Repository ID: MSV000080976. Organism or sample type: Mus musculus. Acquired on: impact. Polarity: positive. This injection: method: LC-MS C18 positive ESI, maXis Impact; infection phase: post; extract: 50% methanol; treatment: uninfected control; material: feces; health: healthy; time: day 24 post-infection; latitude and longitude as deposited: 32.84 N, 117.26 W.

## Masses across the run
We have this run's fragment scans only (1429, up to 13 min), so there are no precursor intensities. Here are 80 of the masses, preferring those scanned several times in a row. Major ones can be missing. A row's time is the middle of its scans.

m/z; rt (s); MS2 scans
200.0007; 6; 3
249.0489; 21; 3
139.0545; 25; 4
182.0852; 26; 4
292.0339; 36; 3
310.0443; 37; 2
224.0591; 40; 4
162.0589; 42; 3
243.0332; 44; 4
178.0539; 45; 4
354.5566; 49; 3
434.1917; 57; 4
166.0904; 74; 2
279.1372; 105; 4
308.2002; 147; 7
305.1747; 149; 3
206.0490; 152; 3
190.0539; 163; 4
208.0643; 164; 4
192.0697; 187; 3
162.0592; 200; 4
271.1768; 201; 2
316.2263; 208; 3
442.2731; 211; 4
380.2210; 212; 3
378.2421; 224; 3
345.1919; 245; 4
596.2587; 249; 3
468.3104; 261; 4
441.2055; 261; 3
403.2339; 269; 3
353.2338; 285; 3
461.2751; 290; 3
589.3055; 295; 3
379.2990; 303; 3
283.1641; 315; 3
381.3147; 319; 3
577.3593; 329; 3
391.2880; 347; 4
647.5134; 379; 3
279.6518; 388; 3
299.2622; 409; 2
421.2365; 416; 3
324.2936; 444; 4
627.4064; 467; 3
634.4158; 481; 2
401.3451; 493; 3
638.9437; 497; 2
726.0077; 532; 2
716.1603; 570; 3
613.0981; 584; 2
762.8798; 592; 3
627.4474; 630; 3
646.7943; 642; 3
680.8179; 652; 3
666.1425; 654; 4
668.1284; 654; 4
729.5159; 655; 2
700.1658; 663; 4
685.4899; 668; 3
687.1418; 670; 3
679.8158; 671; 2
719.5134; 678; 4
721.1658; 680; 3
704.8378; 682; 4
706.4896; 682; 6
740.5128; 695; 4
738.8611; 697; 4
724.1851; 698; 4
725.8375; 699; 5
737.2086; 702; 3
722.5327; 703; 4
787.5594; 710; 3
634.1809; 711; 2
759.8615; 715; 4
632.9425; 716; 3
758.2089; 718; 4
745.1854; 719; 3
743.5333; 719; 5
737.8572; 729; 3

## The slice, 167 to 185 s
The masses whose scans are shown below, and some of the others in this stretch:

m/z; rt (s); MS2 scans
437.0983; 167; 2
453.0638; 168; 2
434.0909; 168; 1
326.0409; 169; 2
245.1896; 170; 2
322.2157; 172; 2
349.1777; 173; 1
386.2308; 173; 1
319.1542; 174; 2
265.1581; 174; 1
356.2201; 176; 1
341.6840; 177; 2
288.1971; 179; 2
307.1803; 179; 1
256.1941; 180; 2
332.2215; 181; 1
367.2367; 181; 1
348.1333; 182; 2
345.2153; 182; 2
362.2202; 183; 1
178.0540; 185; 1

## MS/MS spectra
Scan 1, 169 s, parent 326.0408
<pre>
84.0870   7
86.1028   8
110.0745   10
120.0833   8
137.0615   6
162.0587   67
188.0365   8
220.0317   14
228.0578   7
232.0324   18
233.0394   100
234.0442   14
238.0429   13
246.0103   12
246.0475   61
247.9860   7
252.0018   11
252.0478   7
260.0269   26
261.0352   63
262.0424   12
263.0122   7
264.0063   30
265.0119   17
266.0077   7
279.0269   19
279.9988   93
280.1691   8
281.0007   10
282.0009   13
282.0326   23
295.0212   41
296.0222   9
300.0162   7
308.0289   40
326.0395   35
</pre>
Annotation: Likely Urothion, CSc1c(C(O)CO)sc2nc3nc(N)[nH]c(=O)c3nc12 (C11H11N5O3S2, [M+H]+).

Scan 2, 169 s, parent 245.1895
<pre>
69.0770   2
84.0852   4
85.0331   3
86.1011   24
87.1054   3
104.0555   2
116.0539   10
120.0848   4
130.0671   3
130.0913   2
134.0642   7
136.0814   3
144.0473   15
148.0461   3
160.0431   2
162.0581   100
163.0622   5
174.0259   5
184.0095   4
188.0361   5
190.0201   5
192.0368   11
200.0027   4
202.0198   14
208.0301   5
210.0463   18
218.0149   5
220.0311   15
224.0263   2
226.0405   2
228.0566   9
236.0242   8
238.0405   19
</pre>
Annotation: Ion formula probably C12H25N2O3+. A better scan would help confirm this. Some main peaks are unassigned, so the spectrum may be mixed.

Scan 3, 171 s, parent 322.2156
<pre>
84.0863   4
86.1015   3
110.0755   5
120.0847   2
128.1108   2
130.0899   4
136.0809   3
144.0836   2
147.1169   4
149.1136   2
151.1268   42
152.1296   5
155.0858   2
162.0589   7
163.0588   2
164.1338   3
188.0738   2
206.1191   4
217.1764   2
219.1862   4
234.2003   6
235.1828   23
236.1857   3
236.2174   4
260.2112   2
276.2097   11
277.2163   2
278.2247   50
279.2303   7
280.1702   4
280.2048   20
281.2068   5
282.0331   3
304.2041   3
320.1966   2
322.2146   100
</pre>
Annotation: Neutral losses: C2H2O to 280.2048, CO2 to 278.2247, CH2O2 to 276.2097. No formula scored well. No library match.

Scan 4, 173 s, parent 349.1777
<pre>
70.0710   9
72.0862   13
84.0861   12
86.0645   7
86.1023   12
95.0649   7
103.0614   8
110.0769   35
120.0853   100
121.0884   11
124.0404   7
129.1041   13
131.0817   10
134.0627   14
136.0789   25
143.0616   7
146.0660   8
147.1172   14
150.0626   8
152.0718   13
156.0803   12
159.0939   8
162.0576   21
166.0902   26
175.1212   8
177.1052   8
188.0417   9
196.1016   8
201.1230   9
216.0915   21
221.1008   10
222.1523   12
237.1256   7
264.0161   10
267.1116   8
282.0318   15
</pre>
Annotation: Ion formula probably C18H25N2O5+. A better scan would help confirm this. Some main peaks are unassigned, so the spectrum may be mixed.

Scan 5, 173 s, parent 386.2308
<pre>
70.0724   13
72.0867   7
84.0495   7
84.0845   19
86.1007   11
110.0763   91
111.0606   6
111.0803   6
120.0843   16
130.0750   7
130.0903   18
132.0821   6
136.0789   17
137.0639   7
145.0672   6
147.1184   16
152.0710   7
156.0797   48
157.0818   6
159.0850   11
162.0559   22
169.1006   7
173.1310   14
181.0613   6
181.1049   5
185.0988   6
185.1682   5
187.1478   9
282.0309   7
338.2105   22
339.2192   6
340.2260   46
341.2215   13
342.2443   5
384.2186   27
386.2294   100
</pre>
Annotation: Ion formula probably C18H32N3O6+. A better scan would help confirm this.

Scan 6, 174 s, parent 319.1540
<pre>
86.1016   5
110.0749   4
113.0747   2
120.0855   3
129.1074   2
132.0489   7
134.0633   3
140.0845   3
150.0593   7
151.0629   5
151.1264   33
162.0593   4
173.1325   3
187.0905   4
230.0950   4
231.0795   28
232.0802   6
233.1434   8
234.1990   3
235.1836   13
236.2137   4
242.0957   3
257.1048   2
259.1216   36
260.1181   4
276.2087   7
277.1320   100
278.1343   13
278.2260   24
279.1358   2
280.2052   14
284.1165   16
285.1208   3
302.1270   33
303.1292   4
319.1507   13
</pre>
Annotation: Ion formula probably C14H19N6O3+. A better scan would help confirm this. Confidence 0.75.
Annotated peaks:
  151.0629: C6H7N4O+
  231.0795: C12H11N2O3+ (loss of C2H8N4)
  259.1216: C13H15N4O2+ (loss of CH4N2O)
  277.1320: C13H17N4O3+ (loss of CH2N2)
  284.1165: C14H14N5O2+ (loss of H2O + NH3)
  302.1270: C14H16N5O3+ (loss of NH3)
  319.1507: C14H19N6O3+ (precursor)

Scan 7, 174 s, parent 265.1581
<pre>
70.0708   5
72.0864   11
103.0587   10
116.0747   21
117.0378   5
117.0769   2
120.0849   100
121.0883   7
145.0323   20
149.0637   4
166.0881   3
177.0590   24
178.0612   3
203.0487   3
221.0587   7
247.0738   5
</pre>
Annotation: C14H21N2O3+; most likely C14H20N2O3 as [M+H]+. No structure assigned. Some main peaks are unassigned, so the spectrum may be mixed.

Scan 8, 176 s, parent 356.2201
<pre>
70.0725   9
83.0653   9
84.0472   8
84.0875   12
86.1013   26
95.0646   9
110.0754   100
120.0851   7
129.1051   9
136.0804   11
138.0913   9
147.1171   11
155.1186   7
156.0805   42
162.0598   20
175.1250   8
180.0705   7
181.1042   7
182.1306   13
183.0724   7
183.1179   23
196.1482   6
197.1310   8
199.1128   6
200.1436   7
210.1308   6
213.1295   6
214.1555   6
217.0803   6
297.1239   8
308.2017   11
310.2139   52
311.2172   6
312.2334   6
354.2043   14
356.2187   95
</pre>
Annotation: The ion is C17H30N3O5+. A better scan would help confirm this.

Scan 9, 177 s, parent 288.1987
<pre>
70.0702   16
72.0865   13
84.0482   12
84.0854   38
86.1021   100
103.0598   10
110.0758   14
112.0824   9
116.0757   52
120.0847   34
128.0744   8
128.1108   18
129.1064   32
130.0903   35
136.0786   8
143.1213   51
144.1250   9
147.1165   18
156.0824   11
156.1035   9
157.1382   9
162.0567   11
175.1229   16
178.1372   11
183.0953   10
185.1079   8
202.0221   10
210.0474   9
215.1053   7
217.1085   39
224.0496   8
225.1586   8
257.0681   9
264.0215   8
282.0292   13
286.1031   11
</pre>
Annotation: No formula scored well. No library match.

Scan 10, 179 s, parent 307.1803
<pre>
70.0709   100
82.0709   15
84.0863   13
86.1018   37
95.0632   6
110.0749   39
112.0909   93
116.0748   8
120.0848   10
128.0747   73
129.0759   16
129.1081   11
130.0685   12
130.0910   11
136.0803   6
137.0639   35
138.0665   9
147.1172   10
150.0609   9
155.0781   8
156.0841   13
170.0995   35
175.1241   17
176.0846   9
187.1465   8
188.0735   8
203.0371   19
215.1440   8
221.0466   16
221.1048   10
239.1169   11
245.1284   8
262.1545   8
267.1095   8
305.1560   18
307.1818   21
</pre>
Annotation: Neutral losses: C5H8 to 239.1169. No formula scored well. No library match.

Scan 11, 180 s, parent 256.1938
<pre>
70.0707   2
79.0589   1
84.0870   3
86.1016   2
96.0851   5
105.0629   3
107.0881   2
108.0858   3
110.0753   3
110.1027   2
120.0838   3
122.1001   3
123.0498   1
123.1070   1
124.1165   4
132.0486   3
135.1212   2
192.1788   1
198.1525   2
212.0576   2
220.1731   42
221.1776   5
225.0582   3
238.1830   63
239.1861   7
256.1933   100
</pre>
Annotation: C14H26NO3+; most likely C14H25NO3 as [M+H]+. No structure assigned. A better scan would help confirm this. Confidence 0.86.
Annotated peaks:
  238.1830: C14H24NO2+ (loss of H2O)
  256.1933: C14H26NO3+ (precursor)

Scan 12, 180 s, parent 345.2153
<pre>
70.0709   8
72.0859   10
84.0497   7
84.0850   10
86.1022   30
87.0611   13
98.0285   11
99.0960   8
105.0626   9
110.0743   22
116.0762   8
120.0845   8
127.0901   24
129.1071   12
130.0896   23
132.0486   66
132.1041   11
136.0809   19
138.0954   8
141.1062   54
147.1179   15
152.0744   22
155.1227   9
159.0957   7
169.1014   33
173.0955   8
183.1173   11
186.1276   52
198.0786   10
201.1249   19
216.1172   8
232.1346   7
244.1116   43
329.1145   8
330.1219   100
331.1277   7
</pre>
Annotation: The ion is C15H29N4O5+. A better scan would help confirm this. Some main peaks are unassigned, so the spectrum may be mixed.

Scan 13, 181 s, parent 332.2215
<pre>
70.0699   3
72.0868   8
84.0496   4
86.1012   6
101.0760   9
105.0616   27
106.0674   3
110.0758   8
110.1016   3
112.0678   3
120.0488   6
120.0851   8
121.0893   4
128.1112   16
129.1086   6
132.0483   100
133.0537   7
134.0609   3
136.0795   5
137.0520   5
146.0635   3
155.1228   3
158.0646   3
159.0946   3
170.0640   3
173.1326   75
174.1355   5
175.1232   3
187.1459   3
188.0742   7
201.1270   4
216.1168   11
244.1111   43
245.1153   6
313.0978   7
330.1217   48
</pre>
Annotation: C15H30N3O5+; most likely C15H29N3O5 as [M+H]+. No structure assigned. Some main peaks are unassigned, so the spectrum may be mixed.

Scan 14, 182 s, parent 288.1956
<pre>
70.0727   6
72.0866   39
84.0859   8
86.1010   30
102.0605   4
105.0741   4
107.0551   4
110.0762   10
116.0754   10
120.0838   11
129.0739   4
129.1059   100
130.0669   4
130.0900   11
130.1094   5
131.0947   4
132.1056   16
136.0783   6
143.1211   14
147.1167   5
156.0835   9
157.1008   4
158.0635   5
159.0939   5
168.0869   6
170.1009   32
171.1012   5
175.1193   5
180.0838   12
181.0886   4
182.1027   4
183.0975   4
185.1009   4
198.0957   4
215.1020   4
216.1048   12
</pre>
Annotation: C13H26N3O4+; most likely C13H25N3O4 as [M+H]+. No structure assigned. Some main peaks are unassigned, so the spectrum may be mixed.

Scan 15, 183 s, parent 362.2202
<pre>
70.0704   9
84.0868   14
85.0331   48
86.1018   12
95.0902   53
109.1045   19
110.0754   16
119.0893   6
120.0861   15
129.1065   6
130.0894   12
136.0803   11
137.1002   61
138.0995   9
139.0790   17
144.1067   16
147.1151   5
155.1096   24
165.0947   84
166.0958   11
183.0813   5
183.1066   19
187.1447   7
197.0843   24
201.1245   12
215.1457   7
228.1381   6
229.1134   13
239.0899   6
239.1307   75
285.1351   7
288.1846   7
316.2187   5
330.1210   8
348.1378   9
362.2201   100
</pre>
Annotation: Ion formula probably C17H32NO7+. Some main peaks are unassigned, so the spectrum may be mixed.

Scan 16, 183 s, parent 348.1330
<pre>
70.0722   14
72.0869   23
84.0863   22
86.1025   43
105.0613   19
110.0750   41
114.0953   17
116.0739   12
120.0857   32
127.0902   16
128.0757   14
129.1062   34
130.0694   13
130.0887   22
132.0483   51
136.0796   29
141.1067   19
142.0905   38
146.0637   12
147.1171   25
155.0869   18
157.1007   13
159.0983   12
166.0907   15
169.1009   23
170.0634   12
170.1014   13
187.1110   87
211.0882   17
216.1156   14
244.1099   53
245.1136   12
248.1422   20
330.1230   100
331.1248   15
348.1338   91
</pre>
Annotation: Neutral losses: H2O to 330.1230. No formula scored well. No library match.

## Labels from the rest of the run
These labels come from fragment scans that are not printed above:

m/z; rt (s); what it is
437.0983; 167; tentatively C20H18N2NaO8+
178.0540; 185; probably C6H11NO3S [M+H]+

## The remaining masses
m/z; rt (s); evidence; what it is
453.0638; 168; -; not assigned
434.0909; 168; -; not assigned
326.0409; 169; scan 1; likely Urothion, C11H11N5O3S2 [M+H]+
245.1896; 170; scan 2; tentatively C12H25N2O3+ (the spectrum may be mixed)
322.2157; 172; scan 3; not assigned
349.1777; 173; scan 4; tentatively C18H25N2O5+ (the spectrum may be mixed)
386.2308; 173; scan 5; tentatively C18H32N3O6+
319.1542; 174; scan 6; tentatively C14H19N6O3+
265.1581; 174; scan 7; probably C14H20N2O3 [M+H]+ (the spectrum may be mixed)
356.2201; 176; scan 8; probably C17H30N3O5+
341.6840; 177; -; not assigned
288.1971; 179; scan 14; probably C13H25N3O4 [M+H]+ (the spectrum may be mixed)
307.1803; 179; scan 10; not assigned
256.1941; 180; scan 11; probably C14H25NO3 [M+H]+
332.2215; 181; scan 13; probably C15H29N3O5 [M+H]+ (the spectrum may be mixed)
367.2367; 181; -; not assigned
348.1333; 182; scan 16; not assigned
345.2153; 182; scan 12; probably C15H29N4O5+ (the spectrum may be mixed)
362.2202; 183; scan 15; tentatively C17H32NO7+ (the spectrum may be mixed)